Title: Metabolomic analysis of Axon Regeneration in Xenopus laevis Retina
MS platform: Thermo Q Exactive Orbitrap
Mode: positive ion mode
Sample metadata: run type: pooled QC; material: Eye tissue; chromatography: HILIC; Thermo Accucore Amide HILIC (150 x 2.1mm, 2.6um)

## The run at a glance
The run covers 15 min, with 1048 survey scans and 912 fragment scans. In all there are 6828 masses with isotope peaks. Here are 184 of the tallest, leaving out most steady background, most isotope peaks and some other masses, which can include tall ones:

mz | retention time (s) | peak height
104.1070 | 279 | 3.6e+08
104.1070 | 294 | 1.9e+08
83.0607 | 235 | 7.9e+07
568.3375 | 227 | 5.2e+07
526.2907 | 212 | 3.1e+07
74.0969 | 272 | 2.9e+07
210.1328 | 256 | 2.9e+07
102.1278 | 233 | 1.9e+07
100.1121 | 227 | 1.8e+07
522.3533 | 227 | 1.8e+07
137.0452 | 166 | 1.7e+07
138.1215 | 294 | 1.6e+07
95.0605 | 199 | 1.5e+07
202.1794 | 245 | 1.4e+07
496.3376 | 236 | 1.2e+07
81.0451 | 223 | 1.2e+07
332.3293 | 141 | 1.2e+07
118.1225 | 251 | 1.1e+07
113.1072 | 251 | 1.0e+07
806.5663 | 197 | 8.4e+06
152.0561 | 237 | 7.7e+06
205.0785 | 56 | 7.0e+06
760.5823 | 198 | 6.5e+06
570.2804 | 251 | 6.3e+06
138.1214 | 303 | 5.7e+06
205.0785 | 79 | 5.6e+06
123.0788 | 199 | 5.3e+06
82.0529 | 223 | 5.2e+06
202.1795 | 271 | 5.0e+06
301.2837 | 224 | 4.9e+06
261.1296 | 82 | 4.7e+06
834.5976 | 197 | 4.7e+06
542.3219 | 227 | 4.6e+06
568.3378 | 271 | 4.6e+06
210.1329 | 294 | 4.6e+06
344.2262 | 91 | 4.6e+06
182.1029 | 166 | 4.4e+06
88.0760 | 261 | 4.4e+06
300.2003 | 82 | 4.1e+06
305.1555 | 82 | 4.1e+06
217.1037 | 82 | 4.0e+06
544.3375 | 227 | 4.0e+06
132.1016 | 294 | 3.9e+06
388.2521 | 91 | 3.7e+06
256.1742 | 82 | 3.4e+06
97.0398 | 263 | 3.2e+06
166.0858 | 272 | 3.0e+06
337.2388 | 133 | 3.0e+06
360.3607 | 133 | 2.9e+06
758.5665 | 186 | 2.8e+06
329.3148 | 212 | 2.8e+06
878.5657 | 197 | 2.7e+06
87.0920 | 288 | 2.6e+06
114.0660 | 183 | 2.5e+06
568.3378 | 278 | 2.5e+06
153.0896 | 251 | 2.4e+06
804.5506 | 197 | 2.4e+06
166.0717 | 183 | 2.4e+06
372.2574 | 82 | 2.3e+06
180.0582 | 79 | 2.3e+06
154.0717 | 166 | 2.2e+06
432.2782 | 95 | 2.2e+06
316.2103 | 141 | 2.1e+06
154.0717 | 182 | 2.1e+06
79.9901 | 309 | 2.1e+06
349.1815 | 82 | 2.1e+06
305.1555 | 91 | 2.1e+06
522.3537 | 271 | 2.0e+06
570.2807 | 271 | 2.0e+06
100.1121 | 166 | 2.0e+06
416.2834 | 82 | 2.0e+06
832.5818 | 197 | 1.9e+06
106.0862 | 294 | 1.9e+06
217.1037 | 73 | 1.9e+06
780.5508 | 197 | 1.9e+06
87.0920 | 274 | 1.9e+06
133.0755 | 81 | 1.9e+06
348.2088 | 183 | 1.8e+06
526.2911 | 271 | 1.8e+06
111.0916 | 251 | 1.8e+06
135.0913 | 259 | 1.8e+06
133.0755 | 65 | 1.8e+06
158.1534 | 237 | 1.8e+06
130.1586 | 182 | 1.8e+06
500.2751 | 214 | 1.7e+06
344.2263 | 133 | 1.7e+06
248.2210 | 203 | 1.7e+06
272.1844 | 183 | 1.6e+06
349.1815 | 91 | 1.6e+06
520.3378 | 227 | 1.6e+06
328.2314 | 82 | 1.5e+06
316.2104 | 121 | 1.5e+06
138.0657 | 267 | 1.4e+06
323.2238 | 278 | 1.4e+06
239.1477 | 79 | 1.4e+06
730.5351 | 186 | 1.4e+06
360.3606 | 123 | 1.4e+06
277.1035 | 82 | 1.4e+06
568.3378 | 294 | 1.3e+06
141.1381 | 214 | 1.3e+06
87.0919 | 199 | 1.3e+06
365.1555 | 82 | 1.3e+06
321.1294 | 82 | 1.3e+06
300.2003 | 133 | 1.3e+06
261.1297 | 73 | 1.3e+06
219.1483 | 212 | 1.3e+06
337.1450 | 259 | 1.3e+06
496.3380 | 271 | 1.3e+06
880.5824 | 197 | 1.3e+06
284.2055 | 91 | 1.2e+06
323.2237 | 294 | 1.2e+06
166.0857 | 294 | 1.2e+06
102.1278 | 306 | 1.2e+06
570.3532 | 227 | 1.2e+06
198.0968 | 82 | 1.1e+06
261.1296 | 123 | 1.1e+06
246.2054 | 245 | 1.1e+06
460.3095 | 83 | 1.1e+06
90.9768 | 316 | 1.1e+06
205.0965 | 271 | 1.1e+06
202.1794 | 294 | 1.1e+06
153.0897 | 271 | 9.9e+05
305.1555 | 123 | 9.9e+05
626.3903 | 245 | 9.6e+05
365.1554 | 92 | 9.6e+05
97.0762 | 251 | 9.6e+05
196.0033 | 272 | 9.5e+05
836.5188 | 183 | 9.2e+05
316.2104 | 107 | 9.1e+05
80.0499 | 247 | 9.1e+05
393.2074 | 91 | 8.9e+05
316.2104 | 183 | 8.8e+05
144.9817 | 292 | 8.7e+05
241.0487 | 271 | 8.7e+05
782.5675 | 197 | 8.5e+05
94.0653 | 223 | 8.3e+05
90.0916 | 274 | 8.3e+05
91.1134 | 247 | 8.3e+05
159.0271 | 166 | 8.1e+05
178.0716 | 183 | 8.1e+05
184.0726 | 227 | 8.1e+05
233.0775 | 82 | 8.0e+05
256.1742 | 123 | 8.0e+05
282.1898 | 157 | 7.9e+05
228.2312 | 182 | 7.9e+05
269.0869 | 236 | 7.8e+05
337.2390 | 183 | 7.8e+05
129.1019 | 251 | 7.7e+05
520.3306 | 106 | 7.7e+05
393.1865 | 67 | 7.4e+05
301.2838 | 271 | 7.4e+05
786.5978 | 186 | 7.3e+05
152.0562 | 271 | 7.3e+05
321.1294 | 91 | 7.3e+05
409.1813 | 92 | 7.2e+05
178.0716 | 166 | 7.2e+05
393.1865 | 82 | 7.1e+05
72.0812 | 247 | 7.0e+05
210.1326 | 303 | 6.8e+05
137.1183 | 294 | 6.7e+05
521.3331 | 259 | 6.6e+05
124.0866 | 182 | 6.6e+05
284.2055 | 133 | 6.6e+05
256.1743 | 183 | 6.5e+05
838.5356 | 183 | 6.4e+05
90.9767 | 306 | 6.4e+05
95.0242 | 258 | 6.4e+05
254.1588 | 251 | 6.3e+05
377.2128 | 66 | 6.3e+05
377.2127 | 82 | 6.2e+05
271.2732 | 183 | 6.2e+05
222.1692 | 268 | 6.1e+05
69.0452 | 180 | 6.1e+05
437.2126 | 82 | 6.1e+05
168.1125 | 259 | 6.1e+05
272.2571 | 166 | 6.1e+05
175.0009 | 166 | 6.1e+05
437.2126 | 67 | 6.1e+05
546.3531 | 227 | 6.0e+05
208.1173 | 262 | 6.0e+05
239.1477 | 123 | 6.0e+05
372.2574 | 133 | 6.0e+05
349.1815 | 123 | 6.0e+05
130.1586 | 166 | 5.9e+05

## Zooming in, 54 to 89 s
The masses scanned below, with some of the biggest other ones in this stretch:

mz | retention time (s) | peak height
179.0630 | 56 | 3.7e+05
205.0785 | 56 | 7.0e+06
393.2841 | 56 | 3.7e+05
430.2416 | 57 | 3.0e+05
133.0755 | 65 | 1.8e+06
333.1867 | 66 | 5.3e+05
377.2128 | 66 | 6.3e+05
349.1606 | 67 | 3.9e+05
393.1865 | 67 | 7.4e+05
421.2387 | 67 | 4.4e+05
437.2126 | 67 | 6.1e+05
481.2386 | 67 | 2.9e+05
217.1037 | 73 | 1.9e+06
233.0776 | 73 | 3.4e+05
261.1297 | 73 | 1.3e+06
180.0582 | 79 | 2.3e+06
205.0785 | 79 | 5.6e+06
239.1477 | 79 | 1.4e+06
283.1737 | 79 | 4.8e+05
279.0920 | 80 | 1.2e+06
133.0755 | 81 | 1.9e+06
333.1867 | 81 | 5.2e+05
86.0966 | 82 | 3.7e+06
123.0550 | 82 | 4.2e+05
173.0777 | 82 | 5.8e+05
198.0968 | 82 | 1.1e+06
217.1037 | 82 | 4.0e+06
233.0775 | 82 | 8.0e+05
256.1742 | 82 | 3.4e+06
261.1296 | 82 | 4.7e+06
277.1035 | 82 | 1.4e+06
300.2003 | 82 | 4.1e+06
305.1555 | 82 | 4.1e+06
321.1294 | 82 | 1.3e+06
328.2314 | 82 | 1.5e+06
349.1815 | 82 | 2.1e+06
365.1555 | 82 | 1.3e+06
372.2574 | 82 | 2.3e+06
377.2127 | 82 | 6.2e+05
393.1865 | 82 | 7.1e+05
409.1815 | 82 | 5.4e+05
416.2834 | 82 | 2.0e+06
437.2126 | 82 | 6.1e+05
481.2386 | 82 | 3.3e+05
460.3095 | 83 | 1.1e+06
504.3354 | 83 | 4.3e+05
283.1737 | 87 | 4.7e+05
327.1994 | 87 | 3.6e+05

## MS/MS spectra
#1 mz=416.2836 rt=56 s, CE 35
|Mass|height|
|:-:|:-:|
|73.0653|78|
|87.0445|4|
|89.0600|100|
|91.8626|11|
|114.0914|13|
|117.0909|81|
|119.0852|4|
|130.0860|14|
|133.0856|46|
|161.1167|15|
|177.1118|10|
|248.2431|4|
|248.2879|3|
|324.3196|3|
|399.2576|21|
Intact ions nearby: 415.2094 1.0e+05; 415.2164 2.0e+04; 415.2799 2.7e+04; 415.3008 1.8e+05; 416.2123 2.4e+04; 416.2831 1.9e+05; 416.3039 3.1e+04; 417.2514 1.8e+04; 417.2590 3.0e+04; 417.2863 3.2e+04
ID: [M+NH4]+ of C18H38O9, probably 3,6,9,12,15,18,21,24-octaoxahexacosan-1-ol, CCOCCOCCOCCOCCOCCOCCOCCOCCO. Class: Organooxygen compounds.
Peak assignments:
  73.0653 C4H9O+
  89.0600 C4H9O2+
  117.0909 C6H13O2+
  119.0852 C9H11+
  133.0856 C6H13O3+
  161.1167 C8H17O3+
  177.1118 C8H17O4+
  399.2576 C18H39O9+ (loss of NH3)
Chance of each structure for C18H38O9 [M+NH4]+:
  3,6,9,12,15,18,21,24-octaoxahexacosan-1-ol, CCOCCOCCOCCOCCOCCOCCOCCOCCO 72%
  something else 28%

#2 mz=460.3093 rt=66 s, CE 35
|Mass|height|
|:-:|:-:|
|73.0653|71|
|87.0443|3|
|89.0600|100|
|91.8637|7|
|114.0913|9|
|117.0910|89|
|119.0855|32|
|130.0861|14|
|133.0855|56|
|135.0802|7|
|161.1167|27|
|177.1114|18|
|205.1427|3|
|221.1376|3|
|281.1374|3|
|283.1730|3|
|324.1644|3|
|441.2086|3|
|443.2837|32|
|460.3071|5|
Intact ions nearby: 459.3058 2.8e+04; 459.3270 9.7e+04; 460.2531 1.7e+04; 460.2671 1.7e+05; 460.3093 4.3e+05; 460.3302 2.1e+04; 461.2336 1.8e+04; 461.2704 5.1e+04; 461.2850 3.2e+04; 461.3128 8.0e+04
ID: [M+NH4]+ of C20H42O10, probably PEG-10EO, CCOCCOCCOCCOCCOCCOCCOCCOCCOCCO.
Peak assignments:
  73.0653 C4H9O+
  89.0600 C4H9O2+
  117.0910 C6H13O2+
  119.0855 C9H11+
  133.0855 C6H13O3+
  135.0802 C9H11O+
  161.1167 C8H17O3+
  177.1114 C8H17O4+
  443.2837 C20H43O10+ (loss of NH3)
  460.3071 C20H46NO10+ (precursor)
Chance of each structure for C20H42O10 [M+NH4]+:
  PEG-10EO, CCOCCOCCOCCOCCOCCOCCOCCOCCOCCO 72%
  something else 28%

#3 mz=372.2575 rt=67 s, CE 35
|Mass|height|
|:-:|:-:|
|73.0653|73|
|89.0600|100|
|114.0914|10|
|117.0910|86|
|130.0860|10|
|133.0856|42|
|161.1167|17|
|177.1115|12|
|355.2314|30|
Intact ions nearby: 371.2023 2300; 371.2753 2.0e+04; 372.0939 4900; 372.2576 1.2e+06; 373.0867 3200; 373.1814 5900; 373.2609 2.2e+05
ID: [M+NH4]+ of C16H34O8, probably CCOCCOCCOCCOCCOCCOCCOCCO.
Peak assignments:
  73.0653 C4H9O+
  89.0600 C4H9O2+
  117.0910 C6H13O2+
  133.0856 C6H13O3+
  161.1167 C8H17O3+
  177.1115 C8H17O4+
  355.2314 C16H35O8+ (loss of NH3)
Chance of each structure for C16H34O8 [M+NH4]+:
  CCOCCOCCOCCOCCOCCOCCOCCO 72%
  something else 28%

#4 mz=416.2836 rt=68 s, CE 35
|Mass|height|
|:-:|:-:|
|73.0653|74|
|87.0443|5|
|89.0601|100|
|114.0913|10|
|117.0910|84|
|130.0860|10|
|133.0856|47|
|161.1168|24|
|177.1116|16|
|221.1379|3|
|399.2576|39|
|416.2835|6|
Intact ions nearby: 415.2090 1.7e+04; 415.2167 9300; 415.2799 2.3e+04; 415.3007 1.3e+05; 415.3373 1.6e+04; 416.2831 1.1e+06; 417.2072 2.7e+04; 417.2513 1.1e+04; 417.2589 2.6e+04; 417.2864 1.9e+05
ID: [M+NH4]+ of C18H38O9, probably 3,6,9,12,15,18,21,24-octaoxahexacosan-1-ol, CCOCCOCCOCCOCCOCCOCCOCCOCCO. Class: Organooxygen compounds.
Peak assignments:
  73.0653 C4H9O+
  87.0443 C4H7O2+
  89.0601 C4H9O2+
  117.0910 C6H13O2+
  133.0856 C6H13O3+
  161.1168 C8H17O3+
  177.1116 C8H17O4+
  399.2576 C18H39O9+ (loss of NH3)
  416.2835 C18H42NO9+ (precursor)
Chance of each structure for C18H38O9 [M+NH4]+:
  3,6,9,12,15,18,21,24-octaoxahexacosan-1-ol, CCOCCOCCOCCOCCOCCOCCOCCOCCO 73%
  something else 27%

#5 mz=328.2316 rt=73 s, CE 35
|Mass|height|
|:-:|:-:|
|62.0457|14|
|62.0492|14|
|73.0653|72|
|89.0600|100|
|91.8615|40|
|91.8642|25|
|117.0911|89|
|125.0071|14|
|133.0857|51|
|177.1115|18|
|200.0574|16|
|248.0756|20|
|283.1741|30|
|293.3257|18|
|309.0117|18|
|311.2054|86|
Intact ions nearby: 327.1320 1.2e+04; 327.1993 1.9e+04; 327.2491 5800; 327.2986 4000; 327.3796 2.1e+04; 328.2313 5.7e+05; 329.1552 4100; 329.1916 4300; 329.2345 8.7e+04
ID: Tentative composition C14H34NO7+.
Peak assignments:
  73.0653 C4H9O+
  89.0600 C4H9O2+
  117.0911 C6H13O2+
  133.0857 C6H13O3+
  177.1115 C8H17O4+
  283.1741 C12H27O7+ (loss of C2H7N)
  311.2054 C14H31O7+ (loss of NH3)

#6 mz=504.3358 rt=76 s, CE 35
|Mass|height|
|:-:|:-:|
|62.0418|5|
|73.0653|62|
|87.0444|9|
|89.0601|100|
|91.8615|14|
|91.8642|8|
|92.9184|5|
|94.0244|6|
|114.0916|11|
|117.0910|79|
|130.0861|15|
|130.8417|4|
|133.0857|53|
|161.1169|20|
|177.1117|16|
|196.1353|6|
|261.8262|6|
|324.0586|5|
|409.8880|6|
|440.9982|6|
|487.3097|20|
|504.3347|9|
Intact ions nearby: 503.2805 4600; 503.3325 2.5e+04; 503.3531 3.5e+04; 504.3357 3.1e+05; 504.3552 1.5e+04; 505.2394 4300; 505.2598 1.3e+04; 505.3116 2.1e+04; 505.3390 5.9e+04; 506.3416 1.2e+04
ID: [M+NH4]+ of C22H46O11; best candidate, uncertain: CCOCCOCCOCCOCCOCCOCCOCCOCCOCCOCCO. Class: Organooxygen compounds.
Peak assignments:
  73.0653 C4H9O+
  87.0444 C4H7O2+
  89.0601 C4H9O2+
  117.0910 C6H13O2+
  133.0857 C6H13O3+
  161.1169 C8H17O3+
  177.1117 C8H17O4+
  487.3097 C22H47O11+ (loss of NH3)
  504.3347 C22H50NO11+ (precursor)
Chance of each structure for C22H46O11 [M+NH4]+:
  CCOCCOCCOCCOCCOCCOCCOCCOCCOCCOCCO 60%
  something else 40%

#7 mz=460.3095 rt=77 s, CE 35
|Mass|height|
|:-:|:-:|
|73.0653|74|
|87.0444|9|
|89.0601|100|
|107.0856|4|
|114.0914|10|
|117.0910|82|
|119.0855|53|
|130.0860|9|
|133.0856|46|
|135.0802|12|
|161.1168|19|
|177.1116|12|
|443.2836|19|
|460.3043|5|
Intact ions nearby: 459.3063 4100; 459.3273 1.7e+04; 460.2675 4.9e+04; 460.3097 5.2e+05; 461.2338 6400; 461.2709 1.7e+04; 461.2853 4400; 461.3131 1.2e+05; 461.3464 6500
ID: [M+NH4]+ of C20H42O10, probably PEG-10EO, CCOCCOCCOCCOCCOCCOCCOCCOCCOCCO. Class: Organooxygen compounds.
Peak assignments:
  73.0653 C4H9O+
  87.0444 C4H7O2+
  89.0601 C4H9O2+
  117.0910 C6H13O2+
  119.0855 C9H11+
  133.0856 C6H13O3+
  135.0802 C9H11O+
  161.1168 C8H17O3+
  177.1116 C8H17O4+
  443.2836 C20H43O10+ (loss of NH3)
Chance of each structure for C20H42O10 [M+NH4]+:
  PEG-10EO, CCOCCOCCOCCOCCOCCOCCOCCOCCOCCO 72%
  something else 28%

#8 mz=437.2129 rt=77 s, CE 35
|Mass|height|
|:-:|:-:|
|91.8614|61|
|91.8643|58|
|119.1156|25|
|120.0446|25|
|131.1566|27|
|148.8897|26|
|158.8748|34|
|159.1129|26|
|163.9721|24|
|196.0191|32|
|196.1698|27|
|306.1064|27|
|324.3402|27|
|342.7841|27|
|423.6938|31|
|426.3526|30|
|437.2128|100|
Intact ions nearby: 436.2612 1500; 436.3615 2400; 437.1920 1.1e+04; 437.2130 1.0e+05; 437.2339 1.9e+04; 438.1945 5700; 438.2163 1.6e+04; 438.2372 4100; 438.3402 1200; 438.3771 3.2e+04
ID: This mass peaks at the same time as that of scan 1, and together they fit one molecule, C18H38O9, as [M+NH4]+ there and [M+K]+ here. So this ion is probably C18H38KO9+.

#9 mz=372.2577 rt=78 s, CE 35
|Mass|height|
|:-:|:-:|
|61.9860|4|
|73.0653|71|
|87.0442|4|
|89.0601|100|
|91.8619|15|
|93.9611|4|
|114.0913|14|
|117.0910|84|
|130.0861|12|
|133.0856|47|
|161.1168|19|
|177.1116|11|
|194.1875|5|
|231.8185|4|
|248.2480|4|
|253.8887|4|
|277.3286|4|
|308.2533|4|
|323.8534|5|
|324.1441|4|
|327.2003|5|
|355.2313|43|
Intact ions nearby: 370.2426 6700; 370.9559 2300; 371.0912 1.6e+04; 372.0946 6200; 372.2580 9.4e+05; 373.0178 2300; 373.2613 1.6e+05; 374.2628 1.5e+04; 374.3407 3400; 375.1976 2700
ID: [M+NH4]+ of C16H34O8, probably CCOCCOCCOCCOCCOCCOCCOCCO. Class: Organooxygen compounds.
Peak assignments:
  73.0653 C4H9O+
  89.0601 C4H9O2+
  117.0910 C6H13O2+
  133.0856 C6H13O3+
  161.1168 C8H17O3+
  177.1116 C8H17O4+
  327.2003 C14H31O8+ (loss of C2H7N)
Chance of each structure for C16H34O8 [M+NH4]+:
  CCOCCOCCOCCOCCOCCOCCOCCO 71%
  something else 29%

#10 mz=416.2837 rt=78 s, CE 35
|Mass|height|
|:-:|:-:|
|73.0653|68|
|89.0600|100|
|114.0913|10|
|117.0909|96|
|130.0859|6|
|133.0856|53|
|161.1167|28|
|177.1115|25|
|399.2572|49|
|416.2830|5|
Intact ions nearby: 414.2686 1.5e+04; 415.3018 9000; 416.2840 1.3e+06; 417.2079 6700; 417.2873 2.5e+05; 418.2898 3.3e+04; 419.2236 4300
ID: [M+NH4]+ of C18H38O9, probably 3,6,9,12,15,18,21,24-octaoxahexacosan-1-ol, CCOCCOCCOCCOCCOCCOCCOCCOCCO. Class: Organooxygen compounds.
Peak assignments:
  73.0653 C4H9O+
  89.0600 C4H9O2+
  117.0909 C6H13O2+
  133.0856 C6H13O3+
  161.1167 C8H17O3+
  177.1115 C8H17O4+
  416.2830 C18H42NO9+ (precursor)
Chance of each structure for C18H38O9 [M+NH4]+:
  3,6,9,12,15,18,21,24-octaoxahexacosan-1-ol, CCOCCOCCOCCOCCOCCOCCOCCOCCO 73%
  something else 27%

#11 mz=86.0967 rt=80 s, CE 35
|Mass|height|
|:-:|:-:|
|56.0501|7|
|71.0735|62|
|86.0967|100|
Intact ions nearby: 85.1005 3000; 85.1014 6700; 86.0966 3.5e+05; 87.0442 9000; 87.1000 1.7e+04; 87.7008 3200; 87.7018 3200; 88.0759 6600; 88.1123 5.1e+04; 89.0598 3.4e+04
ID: Tentative composition C5H12N+.
Peak assignments:
  56.0501 C3H6N+ (loss of C2H6)
  86.0967 C5H12N+ (precursor)
Chance of each structure:
  n,n,n-trimethylethenaminium, C=C[N+](C)(C)C as [M]+ 17%
  diethyl(methanidylidene)azanium, [CH-]=[N+](CC)CC as [M+H]+ 7%
  N-ethenyl-N-methylethanamine, C=CN(C)CC as [M+H]+ 3%
  something else 73%

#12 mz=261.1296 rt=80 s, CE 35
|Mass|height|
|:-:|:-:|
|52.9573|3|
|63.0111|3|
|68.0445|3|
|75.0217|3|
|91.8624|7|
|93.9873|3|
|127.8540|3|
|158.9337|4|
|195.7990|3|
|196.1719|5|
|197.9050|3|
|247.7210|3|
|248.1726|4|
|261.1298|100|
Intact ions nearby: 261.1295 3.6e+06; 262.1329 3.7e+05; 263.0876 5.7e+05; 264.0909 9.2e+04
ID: Composition C10H22NaO6+; not identified further. Another ion of the same compound would help confirm this.

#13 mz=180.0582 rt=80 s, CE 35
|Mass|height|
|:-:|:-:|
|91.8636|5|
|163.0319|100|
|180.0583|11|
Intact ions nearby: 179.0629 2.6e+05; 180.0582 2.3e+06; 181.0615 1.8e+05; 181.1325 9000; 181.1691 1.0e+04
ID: C8H10N3S+; most likely C8H9N3S as [M+H]+. No structure assigned.
Peak assignments:
  163.0319 C8H7N2S+ (loss of NH3)
  180.0583 C8H10N3S+ (precursor)

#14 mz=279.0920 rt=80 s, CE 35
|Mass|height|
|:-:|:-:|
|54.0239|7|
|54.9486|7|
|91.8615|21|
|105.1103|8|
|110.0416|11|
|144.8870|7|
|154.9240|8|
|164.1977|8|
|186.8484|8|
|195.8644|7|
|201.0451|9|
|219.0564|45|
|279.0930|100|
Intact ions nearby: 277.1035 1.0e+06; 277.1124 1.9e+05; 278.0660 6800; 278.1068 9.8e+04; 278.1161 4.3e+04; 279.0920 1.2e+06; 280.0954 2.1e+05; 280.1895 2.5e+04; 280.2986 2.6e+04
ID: Composition C18H16OP+; not identified further. This scan alone may not settle the call.

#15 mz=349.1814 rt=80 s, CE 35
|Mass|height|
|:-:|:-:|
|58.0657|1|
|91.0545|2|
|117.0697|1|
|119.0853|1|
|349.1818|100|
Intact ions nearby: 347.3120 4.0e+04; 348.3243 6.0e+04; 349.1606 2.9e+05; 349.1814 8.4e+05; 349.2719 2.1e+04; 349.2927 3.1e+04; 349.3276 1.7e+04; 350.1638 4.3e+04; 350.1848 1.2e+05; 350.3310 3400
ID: [M+Na]+ of C14H30O8, probably heptaethylene glycol, OCCOCCOCCOCCOCCOCCOCCO. Another ion of the same compound would help confirm this.
Peak assignments:
  91.0545 C7H7+
  117.0697 C9H9+
  119.0853 C9H11+
  349.1818 C14H30NaO8+ (precursor)

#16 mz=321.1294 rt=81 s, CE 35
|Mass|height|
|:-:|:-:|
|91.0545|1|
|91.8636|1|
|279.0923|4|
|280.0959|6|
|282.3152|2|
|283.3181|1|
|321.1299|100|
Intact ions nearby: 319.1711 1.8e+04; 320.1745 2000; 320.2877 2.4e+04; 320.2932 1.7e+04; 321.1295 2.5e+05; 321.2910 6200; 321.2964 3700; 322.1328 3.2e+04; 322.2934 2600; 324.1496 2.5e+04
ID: Composition C12H26KO7+; not identified further. Another ion of the same compound would help confirm this.

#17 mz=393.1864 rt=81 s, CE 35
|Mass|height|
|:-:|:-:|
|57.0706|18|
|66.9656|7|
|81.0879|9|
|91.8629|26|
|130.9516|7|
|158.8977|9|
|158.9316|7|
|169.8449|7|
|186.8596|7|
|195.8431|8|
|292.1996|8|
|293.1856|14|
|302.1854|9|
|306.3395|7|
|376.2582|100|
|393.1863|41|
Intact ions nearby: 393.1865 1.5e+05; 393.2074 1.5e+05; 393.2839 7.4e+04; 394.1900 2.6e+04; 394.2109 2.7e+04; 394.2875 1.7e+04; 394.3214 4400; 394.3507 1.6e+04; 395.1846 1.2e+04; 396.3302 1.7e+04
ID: This mass peaks at the same time as that of scan 3, and together they fit one molecule, C16H34O8, as [M+NH4]+ there and [M+K]+ here. So this ion is probably C16H34KO8+.

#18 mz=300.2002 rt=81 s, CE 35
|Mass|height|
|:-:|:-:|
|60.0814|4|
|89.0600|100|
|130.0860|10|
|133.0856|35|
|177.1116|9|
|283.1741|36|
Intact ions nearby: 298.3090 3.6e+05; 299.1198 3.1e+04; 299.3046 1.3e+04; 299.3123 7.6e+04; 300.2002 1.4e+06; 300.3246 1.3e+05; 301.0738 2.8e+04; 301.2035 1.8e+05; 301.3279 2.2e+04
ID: Appears at about the same time as scan 16, and together they fit one molecule, C12H26O7, as [M+K]+ there and [M+NH4]+ here. [M+NH4]+ of C12H26O7: Hexaethylene glycol, OCCOCCOCCOCCOCCOCCO.
Peak assignments:
  89.0600 C4H9O2+
  133.0856 C6H13O3+
  283.1741 C12H27O7+ (loss of NH3)
Chance of each structure for C12H26O7 [M+NH4]+:
  Hexaethylene glycol, OCCOCCOCCOCCOCCOCCO 94%
  something else 6%

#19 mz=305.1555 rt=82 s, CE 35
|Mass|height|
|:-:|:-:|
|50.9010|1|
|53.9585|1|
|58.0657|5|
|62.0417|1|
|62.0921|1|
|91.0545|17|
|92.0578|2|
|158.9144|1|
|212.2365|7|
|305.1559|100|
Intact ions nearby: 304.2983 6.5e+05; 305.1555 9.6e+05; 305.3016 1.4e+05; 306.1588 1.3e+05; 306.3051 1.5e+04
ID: Appears at about the same time as scan 18, and together they fit one molecule, C12H26O7, as [M+NH4]+ there and [M+Na]+ here. [M+Na]+ of C12H26O7, probably Hexaethylene glycol, OCCOCCOCCOCCOCCOCCO. Class: Organooxygen compounds. Another ion of the same compound would help confirm this.
Peak assignments:
  91.0545 C7H7+
  305.1559 C12H26NaO7+ (precursor)

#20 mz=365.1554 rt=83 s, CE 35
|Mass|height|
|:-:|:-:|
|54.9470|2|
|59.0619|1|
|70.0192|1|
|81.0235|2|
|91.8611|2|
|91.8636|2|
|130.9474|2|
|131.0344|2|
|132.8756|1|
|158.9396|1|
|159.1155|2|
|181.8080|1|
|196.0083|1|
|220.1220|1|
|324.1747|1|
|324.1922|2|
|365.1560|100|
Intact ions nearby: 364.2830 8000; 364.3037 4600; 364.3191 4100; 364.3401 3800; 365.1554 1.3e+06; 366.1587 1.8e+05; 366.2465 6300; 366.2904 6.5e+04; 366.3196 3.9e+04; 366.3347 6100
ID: Elutes with scan 15, and the two masses fit one molecule, C14H30O8, as [M+Na]+ there and [M+K]+ here. That would make the ion C14H30KO8+.

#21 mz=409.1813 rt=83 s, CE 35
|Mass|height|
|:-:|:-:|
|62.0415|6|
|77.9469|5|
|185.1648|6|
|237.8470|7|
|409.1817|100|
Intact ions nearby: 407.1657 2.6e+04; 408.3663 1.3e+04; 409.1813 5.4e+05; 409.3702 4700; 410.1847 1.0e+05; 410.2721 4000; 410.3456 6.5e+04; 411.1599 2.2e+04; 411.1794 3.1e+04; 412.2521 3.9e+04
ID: Composition C16H34KO9+; not identified further. Another ion of the same compound would help confirm this.

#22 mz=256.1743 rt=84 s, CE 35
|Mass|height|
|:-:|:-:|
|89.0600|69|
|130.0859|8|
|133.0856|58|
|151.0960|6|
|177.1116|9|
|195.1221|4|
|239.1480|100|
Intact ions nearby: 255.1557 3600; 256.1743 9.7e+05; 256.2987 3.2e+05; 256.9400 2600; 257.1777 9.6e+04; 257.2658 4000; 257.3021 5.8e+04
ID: Appears at about the same time as scan 12, and together they fit one molecule, C10H22O6, as [M+Na]+ there and [M+NH4]+ here. [M+NH4]+ of C10H22O6: pentaethylene glycol, OCCOCCOCCOCCOCCO. Class: Organooxygen compounds.
Peak assignments:
  89.0600 C4H9O2+
  133.0856 C6H13O3+
  151.0960 C6H15O4+
  177.1116 C8H17O4+
  239.1480 C10H23O6+ (loss of NH3)
Chance of each structure for C10H22O6 [M+NH4]+:
  pentaethylene glycol, OCCOCCOCCOCCOCCO 91%
  something else 9%

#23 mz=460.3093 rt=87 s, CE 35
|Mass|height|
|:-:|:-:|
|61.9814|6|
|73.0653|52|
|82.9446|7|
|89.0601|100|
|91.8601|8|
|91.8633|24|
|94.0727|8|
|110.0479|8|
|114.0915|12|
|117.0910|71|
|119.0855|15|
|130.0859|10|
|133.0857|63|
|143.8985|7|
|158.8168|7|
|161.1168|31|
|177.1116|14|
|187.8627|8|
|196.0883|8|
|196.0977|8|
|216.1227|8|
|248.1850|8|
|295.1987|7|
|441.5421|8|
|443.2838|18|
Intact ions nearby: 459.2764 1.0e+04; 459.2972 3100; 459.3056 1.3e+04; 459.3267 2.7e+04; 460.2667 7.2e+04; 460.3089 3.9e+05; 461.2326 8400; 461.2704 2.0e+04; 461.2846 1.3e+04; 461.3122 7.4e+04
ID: [M+NH4]+ of C20H42O10, probably PEG-10EO, CCOCCOCCOCCOCCOCCOCCOCCOCCOCCO.
Peak assignments:
  73.0653 C4H9O+
  89.0601 C4H9O2+
  117.0910 C6H13O2+
  119.0855 C9H11+
  133.0857 C6H13O3+
  161.1168 C8H17O3+
  177.1116 C8H17O4+
  216.1227 C10H18NO4+
  248.1850 C12H26NO4+
  443.2838 C20H43O10+ (loss of NH3)
Chance of each structure for C20H42O10 [M+NH4]+:
  PEG-10EO, CCOCCOCCOCCOCCOCCOCCOCCOCCOCCO 71%
  something else 29%

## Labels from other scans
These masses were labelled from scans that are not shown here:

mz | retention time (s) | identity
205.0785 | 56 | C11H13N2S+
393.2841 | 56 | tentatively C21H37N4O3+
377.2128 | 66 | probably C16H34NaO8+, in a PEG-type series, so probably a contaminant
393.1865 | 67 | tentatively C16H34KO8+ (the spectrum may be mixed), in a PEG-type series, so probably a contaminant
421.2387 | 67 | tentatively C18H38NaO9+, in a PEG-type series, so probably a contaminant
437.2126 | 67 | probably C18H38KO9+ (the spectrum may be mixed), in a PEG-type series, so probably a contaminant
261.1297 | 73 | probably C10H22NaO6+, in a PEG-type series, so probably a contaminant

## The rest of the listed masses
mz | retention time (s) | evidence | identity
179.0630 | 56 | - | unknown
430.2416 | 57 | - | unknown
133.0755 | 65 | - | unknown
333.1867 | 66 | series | probably an ethoxylated polymer, in a series with steps of C2H4O
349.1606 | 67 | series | probably an ethoxylated polymer, in a series with steps of C2H4O
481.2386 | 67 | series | probably an ethoxylated polymer, in a series with steps of C2H4O
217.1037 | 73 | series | probably an ethoxylated polymer, in a series with steps of C2H4O
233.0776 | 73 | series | probably an ethoxylated polymer, in a series with steps of C2H4O
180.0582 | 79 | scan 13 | probably C8H9N3S [M+H]+
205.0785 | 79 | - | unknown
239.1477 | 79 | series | probably an ethoxylated polymer, in a series with steps of C2H4O
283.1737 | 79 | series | probably an ethoxylated polymer, in a series with steps of C2H4O
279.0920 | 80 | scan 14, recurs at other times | probably C18H16OP+ (perhaps background, or a peak's tail)
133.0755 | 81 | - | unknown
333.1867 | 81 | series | probably an ethoxylated polymer, in a series with steps of C2H4O
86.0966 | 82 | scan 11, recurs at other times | tentatively C5H12N+ (perhaps background, or a peak's tail)
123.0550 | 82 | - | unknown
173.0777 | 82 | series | probably an ethoxylated polymer, in a series with steps of C2H4O
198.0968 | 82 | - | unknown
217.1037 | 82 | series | probably an ethoxylated polymer, in a series with steps of C2H4O
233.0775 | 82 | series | probably an ethoxylated polymer, in a series with steps of C2H4O
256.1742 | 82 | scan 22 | pentaethylene glycol, C10H22O6 [M+NH4]+, usually a lab contaminant
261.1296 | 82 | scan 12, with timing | probably [M+Na]+ of the molecule that gives 256.1742 (pentaethylene glycol), usually a lab contaminant
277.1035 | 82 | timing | probably [M+K]+ of the molecule that gives 256.1742 (pentaethylene glycol), usually a lab contaminant
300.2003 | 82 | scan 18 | Hexaethylene glycol, C12H26O7 [M+NH4]+, usually a lab contaminant
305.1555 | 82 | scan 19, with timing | probably [M+Na]+ of the molecule that gives 300.2003 (Hexaethylene glycol), usually a lab contaminant
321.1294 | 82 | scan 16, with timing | probably [M+K]+ of the molecule that gives 300.2003 (Hexaethylene glycol), usually a lab contaminant
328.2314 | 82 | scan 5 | tentatively C14H34NO7+, in a PEG-type series, so probably a contaminant
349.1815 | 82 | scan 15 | likely heptaethylene glycol, C14H30O8 [M+Na]+, usually a lab contaminant
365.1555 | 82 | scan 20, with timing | probably [M+K]+ of the molecule that gives 349.1815 (likely heptaethylene glycol), usually a lab contaminant
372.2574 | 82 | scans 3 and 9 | likely CCOCCOCCOCCOCCOCCOCCOCCO, C16H34O8 [M+NH4]+, usually a lab contaminant
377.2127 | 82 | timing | probably [M+Na]+ of the molecule that gives 372.2574 (likely CCOCCOCCOCCOCCOCCOCCOCCO), usually a lab contaminant
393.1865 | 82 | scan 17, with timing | probably [M+K]+ of the molecule that gives 372.2574 (likely CCOCCOCCOCCOCCOCCOCCOCCO), usually a lab contaminant
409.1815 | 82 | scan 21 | probably C16H34KO9+, in a PEG-type series, so probably a contaminant
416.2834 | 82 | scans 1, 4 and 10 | likely 3,6,9,12,15,18,21,24-octaoxahexacosan-1-ol, C18H38O9 [M+NH4]+, usually a lab contaminant
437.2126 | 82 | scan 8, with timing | probably [M+K]+ of the molecule that gives 416.2834 (likely 3,6,9,12,15,18,21,24-octaoxahexacosan-1-ol), usually a lab contaminant
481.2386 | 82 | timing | probably [M+K]+ of the molecule that gives 460.3095 (likely PEG-10EO), usually a lab contaminant
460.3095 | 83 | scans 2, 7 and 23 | likely PEG-10EO, C20H42O10 [M+NH4]+, usually a lab contaminant
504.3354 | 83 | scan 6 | tentatively CCOCCOCCOCCOCCOCCOCCOCCOCCOCCOCCO, C22H46O11 [M+NH4]+, usually a lab contaminant
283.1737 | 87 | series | probably an ethoxylated polymer, in a series with steps of C2H4O
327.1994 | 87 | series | probably an ethoxylated polymer, in a series with steps of C2H4O

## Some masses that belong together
- At 82 s, 3 masses probably come from one molecule, Hexaethylene glycol (C12H26O7), usually a lab contaminant: 300.2003 [M+NH4]+, 305.1555 [M+Na]+ and 321.1294 [M+K]+.
- At 82 s, 3 masses probably come from one molecule, pentaethylene glycol (C10H22O6), usually a lab contaminant: 256.1742 [M+NH4]+, 261.1296 [M+Na]+ and 277.1035 [M+K]+.
- At 82 s, 3 masses probably come from one molecule, likely CCOCCOCCOCCOCCOCCOCCOCCO (C16H34O8), usually a lab contaminant: 372.2574 [M+NH4]+, 377.2127 [M+Na]+ and 393.1865 [M+K]+.
- At 82 s, 2 masses probably come from one molecule, likely heptaethylene glycol (C14H30O8), usually a lab contaminant: 349.1815 [M+Na]+ and 365.1555 [M+K]+.
- At 82 s, 2 masses probably come from one molecule, likely 3,6,9,12,15,18,21,24-octaoxahexacosan-1-ol (C18H38O9), usually a lab contaminant: 416.2834 [M+NH4]+ and 437.2126 [M+K]+.
- At 83 s, 2 masses probably come from one molecule, likely PEG-10EO (C20H42O10), usually a lab contaminant: 460.3095 [M+NH4]+ and 481.2386 [M+K]+.